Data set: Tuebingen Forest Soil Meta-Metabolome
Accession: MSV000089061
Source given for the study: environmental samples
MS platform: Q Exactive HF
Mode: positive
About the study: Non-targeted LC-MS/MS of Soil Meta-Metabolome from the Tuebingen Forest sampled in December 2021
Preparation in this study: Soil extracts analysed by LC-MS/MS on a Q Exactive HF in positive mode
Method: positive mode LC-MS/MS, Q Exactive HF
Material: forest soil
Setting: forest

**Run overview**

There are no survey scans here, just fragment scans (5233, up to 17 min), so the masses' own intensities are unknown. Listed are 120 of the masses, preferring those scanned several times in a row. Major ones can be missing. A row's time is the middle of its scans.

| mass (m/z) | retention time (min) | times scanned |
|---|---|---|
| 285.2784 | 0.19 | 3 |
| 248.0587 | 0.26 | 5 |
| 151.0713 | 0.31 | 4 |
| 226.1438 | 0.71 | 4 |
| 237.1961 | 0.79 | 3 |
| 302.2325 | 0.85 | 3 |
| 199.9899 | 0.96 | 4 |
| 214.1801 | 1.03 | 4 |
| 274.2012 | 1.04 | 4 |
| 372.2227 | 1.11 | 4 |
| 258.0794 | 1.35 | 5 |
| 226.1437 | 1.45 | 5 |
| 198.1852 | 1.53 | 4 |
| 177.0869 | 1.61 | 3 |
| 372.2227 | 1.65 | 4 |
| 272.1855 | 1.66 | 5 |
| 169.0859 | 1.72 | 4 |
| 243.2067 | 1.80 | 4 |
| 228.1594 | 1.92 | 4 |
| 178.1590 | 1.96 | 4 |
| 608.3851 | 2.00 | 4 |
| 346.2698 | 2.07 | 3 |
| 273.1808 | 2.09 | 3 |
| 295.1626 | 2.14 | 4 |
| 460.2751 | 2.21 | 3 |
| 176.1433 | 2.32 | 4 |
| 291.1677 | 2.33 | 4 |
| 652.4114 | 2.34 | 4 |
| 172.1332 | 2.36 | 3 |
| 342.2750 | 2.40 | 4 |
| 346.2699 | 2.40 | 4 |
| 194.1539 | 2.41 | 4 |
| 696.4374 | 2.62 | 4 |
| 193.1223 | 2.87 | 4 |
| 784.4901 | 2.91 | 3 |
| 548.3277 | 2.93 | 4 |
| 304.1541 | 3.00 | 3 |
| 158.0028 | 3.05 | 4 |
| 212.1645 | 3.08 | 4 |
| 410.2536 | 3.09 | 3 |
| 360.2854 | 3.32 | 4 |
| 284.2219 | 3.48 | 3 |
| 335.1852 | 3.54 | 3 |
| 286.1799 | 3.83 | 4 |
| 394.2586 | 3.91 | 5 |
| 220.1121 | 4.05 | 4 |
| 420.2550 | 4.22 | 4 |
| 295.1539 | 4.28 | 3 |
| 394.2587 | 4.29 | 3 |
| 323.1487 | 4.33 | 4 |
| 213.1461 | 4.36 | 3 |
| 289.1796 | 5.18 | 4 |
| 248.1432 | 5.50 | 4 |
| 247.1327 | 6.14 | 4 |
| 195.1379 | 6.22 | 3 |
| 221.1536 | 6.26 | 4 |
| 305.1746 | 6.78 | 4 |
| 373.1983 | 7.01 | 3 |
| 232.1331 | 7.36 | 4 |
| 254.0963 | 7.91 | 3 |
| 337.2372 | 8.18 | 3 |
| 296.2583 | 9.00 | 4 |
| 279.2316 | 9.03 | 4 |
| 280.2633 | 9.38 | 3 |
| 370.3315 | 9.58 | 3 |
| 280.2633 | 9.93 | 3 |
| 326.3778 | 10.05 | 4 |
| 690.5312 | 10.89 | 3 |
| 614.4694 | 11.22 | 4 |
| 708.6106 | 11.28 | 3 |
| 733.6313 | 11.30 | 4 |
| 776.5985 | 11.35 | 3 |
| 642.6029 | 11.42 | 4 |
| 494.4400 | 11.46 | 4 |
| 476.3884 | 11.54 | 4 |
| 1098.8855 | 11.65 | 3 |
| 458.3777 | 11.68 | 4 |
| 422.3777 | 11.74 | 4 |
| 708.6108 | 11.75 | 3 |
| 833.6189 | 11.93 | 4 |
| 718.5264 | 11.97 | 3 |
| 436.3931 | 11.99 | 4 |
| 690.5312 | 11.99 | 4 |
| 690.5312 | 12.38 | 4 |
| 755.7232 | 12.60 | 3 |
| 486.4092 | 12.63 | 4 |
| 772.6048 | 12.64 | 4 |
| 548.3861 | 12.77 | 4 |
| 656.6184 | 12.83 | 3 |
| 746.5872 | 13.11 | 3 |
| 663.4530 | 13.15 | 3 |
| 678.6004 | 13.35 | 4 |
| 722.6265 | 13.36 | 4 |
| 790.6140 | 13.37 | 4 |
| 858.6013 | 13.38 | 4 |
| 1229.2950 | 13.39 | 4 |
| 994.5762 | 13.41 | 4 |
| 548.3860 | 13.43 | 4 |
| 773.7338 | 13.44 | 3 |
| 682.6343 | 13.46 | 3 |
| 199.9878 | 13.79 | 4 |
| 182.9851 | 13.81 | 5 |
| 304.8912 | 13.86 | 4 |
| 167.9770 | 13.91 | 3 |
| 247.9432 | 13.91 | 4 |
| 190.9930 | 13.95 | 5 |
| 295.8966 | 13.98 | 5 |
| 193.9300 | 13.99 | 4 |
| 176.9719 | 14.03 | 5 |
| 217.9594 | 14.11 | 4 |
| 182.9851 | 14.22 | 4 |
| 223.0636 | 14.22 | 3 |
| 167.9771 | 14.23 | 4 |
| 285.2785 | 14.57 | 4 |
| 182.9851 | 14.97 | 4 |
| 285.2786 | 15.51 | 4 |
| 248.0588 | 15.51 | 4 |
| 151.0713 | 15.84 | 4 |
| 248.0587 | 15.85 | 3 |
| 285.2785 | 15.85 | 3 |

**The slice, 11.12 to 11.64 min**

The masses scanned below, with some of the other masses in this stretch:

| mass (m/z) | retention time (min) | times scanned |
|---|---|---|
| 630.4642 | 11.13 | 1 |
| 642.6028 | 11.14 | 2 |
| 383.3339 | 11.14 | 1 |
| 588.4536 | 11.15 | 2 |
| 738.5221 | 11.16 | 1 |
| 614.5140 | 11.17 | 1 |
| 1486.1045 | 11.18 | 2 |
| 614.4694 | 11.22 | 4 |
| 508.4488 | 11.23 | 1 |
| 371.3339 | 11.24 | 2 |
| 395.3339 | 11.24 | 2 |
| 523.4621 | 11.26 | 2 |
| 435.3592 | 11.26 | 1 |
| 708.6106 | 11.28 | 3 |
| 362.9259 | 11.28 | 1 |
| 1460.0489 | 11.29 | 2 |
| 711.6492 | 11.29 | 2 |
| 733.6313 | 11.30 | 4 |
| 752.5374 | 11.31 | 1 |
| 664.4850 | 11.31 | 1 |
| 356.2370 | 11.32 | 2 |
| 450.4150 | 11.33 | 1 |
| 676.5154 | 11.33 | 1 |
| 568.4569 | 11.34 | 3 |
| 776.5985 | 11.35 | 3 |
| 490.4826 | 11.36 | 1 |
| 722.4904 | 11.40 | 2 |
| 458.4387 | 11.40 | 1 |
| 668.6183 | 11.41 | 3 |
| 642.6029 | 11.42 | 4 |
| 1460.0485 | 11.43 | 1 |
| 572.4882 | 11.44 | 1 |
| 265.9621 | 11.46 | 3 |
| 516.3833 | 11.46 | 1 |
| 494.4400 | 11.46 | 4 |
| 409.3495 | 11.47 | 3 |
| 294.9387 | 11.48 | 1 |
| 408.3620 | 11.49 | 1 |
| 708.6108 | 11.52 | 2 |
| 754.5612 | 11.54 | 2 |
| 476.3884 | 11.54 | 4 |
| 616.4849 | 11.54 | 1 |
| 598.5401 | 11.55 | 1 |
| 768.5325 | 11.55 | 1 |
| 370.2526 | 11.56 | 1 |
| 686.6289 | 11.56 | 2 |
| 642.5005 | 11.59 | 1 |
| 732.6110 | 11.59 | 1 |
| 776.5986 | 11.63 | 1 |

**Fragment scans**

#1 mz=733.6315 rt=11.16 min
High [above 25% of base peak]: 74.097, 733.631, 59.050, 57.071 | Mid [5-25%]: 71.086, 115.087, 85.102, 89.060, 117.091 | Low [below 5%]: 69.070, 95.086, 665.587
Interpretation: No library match. No formula scored well. By mass alone: 117.091 C6H13O2+, 115.087 C5H11N2O+, 89.060 C4H9O2+, 85.102 C6H13+, 74.097 C4H12N+.

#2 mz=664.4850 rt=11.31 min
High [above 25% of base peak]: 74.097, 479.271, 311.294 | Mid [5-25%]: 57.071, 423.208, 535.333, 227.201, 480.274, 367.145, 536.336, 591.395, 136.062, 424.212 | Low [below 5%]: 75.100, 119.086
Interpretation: Tentative composition C42H67NO3P+. Estimated probability 0.57.
Fragment ions: 535.333 C34H48O3P+; 479.271 C30H40O3P+; 423.208 C26H32O3P+; 367.145 C22H24O3P+; 119.086 C9H11+; 57.071 C4H9+

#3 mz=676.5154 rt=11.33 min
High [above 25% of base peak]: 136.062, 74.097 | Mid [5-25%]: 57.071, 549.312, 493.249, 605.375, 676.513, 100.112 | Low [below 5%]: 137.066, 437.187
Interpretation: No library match. No formula scored well. By mass alone: 136.062 C5H6N5+, 100.112 C6H14N+, 74.097 C4H12N+.

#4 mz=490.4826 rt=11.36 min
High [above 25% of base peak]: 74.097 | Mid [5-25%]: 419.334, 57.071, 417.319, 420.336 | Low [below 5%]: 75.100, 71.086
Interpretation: Tentative composition C29H64NO4+. Another ion of the same compound would help confirm this. Estimated probability 0.53.
Fragment ions: 71.086 C5H11+; 57.071 C4H9+

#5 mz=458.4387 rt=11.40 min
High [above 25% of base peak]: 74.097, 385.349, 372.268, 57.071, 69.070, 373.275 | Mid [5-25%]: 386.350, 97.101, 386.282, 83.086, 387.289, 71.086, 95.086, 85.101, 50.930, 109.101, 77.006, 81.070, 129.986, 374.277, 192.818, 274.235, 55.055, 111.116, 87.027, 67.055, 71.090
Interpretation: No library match. No formula scored well. By mass alone: 109.101 C8H13+, 97.101 C7H13+, 95.086 C7H11+, 85.101 C6H13+, 83.086 C6H11+, 81.070 C6H9+, 74.097 C4H12N+, 71.086 C5H11+, 67.055 C5H7+, 55.055 C4H7+.

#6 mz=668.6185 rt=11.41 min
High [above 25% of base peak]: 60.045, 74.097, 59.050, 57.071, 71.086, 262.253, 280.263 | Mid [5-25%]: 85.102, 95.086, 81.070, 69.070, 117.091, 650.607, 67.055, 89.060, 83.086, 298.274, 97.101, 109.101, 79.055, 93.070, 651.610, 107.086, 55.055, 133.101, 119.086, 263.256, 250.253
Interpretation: C41H82NO5+; most likely C41H81NO5 as [M+H]+. No structure assigned. Estimated probability 0.94.
Fragment ions: 650.607 C41H80NO4+ (H2O lost); 298.274 C18H36NO2+; 280.263 C18H34NO+; 262.253 C18H32N+; 250.253 C17H32N+; 119.086 C9H11+; 117.091 C6H13O2+; 109.101 C8H13+; 107.086 C8H11+; 97.101 C7H13+; 95.086 C7H11+; 93.070 C7H9+; 85.102 C6H13+; 83.086 C6H11+; 81.070 C6H9+; 79.055 C6H7+; 74.097 C4H12N+; 71.086 C5H11+; 69.070 C5H9+; 67.055 C5H7+; 60.045 C2H6NO+; 59.050 C3H7O+; 57.071 C4H9+; 55.055 C4H7+

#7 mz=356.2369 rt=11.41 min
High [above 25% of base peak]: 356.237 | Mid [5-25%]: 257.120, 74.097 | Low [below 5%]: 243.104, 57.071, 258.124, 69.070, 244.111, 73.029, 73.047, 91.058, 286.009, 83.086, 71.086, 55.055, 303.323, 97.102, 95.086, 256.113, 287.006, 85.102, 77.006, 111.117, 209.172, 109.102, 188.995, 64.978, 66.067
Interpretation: C26H30N+; most likely C26H29N as [M+H]+. No structure assigned. Estimated probability 0.89.
Fragment ions: 356.237 C26H30N+ precursor; 257.120 C19H15N+•; 256.113 C19H14N+; 243.104 C18H13N+•; 111.117 C8H15+; 109.102 C8H13+; 97.102 C7H13+; 95.086 C7H11+; 85.102 C6H13+; 83.086 C6H11+; 74.097 C4H12N+; 71.086 C5H11+; 69.070 C5H9+; 57.071 C4H9+; 55.055 C4H7+

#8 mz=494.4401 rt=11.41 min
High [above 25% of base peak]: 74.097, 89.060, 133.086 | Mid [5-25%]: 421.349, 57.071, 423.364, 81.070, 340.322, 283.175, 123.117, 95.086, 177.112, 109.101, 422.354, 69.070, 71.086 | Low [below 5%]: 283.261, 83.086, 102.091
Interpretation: Tentative composition C27H60NO6+. A better scan would help confirm this. Estimated probability 0.79.
Fragment ions: 123.117 C9H15+; 109.101 C8H13+; 95.086 C7H11+; 83.086 C6H11+; 81.070 C6H9+; 71.086 C5H11+; 69.070 C5H9+; 57.071 C4H9+

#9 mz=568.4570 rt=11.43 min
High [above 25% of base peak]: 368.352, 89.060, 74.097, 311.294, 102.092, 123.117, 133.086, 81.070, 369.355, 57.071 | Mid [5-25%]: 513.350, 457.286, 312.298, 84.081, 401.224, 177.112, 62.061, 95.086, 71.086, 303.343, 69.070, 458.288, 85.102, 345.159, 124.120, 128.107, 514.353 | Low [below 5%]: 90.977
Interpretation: Tentative composition C33H62NO6+. A better scan would help confirm this. Estimated probability 0.83.
Fragment ions: 368.352 C23H46NO2+; 311.294 C20H39O2+; 123.117 C9H15+; 95.086 C7H11+; 85.102 C6H13+; 81.070 C6H9+; 71.086 C5H11+; 69.070 C5H9+; 57.071 C4H9+

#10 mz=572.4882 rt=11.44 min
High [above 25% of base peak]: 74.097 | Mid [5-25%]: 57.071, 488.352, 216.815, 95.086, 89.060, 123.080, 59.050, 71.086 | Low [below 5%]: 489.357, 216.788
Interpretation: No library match. Formula candidates: C33H66NO6+, score 0.71. Under C33H66NO6+: peaks explained: 123.080 C8H11O+, 95.086 C7H11+, 71.086 C5H11+, 59.050 C3H7O+, 57.071 C4H9+.

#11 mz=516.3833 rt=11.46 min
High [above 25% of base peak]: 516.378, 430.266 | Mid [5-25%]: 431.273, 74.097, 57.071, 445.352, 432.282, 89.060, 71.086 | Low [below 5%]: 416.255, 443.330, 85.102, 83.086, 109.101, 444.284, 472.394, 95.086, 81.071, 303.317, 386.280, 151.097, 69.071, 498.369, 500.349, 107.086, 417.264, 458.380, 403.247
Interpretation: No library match. No formula scored well. By mass alone: 151.097 C6H15O4+, 109.101 C8H13+, 107.086 C8H11+, 95.086 C7H11+, 89.060 C4H9O2+, 85.102 C6H13+, 83.086 C6H11+, 74.097 C4H12N+, 71.086 C5H11+.

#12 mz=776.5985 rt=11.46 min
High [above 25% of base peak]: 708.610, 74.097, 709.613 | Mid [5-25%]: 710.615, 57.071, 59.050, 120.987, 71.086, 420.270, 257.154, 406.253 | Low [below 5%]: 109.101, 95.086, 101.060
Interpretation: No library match. No formula scored well. By mass alone: 74.097 C4H12N+, 71.086 C5H11+.

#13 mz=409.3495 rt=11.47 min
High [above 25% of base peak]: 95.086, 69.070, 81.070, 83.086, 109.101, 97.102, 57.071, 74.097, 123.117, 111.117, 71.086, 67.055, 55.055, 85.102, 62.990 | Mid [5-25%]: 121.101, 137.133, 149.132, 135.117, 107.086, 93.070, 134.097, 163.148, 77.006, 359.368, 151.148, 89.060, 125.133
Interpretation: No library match. No formula scored well. By mass alone: 163.148 C12H19+, 151.148 C11H19+, 137.133 C10H17+, 135.117 C10H15+, 134.097 C9H12N+, 125.133 C9H17+, 123.117 C9H15+, 111.117 C8H15+, 109.101 C8H13+, 107.086 C8H11+, 97.102 C7H13+, 95.086 C7H11+, 93.070 C7H9+, 89.060 C4H9O2+, 85.102 C6H13+, 83.086 C6H11+, 81.070 C6H9+, 74.097 C4H12N+, 69.070 C5H9+.

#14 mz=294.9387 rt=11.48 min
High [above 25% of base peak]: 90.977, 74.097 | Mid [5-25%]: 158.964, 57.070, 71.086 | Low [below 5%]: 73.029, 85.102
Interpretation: Likely salt cluster ion. Estimated probability 0.80.

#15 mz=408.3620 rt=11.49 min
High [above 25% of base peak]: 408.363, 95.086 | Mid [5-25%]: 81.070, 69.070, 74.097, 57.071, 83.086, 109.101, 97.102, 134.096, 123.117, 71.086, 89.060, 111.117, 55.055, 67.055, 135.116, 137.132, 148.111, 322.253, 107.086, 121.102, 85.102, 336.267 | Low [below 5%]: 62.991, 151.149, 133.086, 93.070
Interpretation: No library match. No formula scored well. By mass alone: 151.149 C11H19+, 137.132 C10H17+, 134.096 C9H12N+, 123.117 C9H15+, 111.117 C8H15+, 109.101 C8H13+, 107.086 C8H11+, 97.102 C7H13+, 95.086 C7H11+, 93.070 C7H9+, 89.060 C4H9O2+, 85.102 C6H13+, 83.086 C6H11+, 81.070 C6H9+, 74.097 C4H12N+.

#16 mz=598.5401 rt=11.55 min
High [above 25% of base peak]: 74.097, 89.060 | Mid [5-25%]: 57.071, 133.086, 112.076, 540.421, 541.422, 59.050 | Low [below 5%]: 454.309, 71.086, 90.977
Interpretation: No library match. No formula scored well. By mass alone: 112.076 C6H10NO+, 89.060 C4H9O2+, 74.097 C4H12N+.

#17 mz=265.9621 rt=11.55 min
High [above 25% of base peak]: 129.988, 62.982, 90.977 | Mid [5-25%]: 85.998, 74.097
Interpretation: Likely inorganic or metal-containing ion. Estimated probability 0.80.

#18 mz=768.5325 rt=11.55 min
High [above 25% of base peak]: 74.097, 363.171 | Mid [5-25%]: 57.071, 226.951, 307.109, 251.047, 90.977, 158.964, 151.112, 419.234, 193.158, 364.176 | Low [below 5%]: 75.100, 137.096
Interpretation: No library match. No formula scored well. By mass alone: 151.112 C10H15O+, 74.097 C4H12N+.

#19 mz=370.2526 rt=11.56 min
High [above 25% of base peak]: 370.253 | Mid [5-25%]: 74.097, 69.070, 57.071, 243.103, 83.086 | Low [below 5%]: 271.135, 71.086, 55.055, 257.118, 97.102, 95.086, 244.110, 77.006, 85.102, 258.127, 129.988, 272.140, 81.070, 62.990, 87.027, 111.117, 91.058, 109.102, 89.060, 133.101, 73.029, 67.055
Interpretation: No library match. No formula scored well. By mass alone: 111.117 C8H15+, 109.102 C8H13+, 97.102 C7H13+, 95.086 C7H11+, 89.060 C4H9O2+, 85.102 C6H13+, 83.086 C6H11+, 81.070 C6H9+, 74.097 C4H12N+, 73.029 C3H5O2+, 71.086 C5H11+, 67.055 C5H7+.

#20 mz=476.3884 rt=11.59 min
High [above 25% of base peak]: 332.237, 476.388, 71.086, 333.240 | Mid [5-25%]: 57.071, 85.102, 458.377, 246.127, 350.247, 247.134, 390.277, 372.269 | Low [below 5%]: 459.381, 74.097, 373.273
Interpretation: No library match. No formula scored well. By mass alone: 85.102 C6H13+, 71.086 C5H11+.

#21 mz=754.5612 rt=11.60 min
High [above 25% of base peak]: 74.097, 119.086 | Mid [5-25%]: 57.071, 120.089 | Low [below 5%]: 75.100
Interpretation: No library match. Formula candidates: C46H76NO7+, score 0.75. Top candidate: [M+H]+ of C46H75NO7. Under C46H76NO7+: fragments: 119.086 C9H11+, 74.097 C4H12N+, 57.071 C4H9+.

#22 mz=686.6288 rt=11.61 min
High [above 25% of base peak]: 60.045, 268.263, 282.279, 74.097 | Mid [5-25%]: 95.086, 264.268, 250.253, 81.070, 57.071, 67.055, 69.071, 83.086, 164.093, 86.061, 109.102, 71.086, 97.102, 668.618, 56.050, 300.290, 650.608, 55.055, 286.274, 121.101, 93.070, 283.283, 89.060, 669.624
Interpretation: A weak lead: Cer 41:0;O5, C41H83NO6, [M+H]+. Estimated probability 0.51.
Fragment ions: 668.618 C41H82NO5+ (H2O lost); 650.608 C41H80NO4+ (2 H2O lost); 300.290 C18H38NO2+; 286.274 C17H36NO2+; 282.279 C18H36NO+; 268.263 C17H34NO+; 264.268 C18H34N+; 250.253 C17H32N+; 109.102 C8H13+; 97.102 C7H13+; 95.086 C7H11+; 93.070 C7H9+; 86.061 C4H8NO+; 83.086 C6H11+; 81.070 C6H9+; 74.097 C4H12N+; 71.086 C5H11+; 69.071 C5H9+; 67.055 C5H7+; 60.045 C2H6NO+; 57.071 C4H9+; 56.050 C3H6N+; 55.055 C4H7+

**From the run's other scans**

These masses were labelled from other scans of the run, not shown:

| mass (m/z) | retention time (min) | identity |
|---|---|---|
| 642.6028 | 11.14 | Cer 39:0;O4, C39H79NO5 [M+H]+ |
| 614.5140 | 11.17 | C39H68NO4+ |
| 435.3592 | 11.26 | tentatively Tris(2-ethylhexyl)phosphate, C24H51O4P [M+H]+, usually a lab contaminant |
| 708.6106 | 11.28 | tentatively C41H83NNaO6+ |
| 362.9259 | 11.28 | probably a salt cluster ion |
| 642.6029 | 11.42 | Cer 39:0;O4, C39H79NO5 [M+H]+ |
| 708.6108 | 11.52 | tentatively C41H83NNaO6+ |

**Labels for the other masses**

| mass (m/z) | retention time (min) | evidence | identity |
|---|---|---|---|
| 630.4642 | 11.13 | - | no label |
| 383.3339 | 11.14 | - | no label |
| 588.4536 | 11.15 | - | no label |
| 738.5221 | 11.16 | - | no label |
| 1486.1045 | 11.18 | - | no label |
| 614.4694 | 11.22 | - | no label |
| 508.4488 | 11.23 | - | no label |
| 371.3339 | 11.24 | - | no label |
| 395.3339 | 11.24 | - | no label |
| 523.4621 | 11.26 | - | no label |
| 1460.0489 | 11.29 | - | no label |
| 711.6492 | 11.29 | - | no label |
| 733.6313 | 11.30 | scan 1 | no label |
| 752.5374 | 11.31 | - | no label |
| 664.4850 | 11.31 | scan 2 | tentatively C42H67NO3P+ |
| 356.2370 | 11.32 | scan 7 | probably C26H29N [M+H]+ |
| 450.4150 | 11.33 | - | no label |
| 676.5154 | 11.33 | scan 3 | no label |
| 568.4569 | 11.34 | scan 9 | tentatively C33H62NO6+ |
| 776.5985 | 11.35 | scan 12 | no label |
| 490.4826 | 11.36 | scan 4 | tentatively C29H64NO4+ |
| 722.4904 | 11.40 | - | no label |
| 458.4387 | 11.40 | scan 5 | no label |
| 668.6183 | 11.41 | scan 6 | probably C41H81NO5 [M+H]+ |
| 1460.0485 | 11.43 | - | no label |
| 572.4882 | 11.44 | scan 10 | no label |
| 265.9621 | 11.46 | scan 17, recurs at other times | probably an inorganic or metal-containing ion (perhaps background, or a peak's tail) |
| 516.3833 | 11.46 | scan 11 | no label |
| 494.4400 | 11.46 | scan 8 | tentatively C27H60NO6+ |
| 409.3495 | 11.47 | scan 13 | no label |
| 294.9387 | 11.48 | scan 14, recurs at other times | probably a salt cluster ion (perhaps background, or a peak's tail) |
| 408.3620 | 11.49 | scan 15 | no label |
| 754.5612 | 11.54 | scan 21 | no label |
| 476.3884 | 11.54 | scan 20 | no label |
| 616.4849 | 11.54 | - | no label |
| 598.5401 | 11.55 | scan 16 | no label |
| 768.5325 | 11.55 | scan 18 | no label |
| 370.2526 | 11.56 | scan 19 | no label |
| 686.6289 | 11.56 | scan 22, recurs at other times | tentatively Cer 41:0;O5, C41H83NO6 [M+H]+ (perhaps background, or a peak's tail) |
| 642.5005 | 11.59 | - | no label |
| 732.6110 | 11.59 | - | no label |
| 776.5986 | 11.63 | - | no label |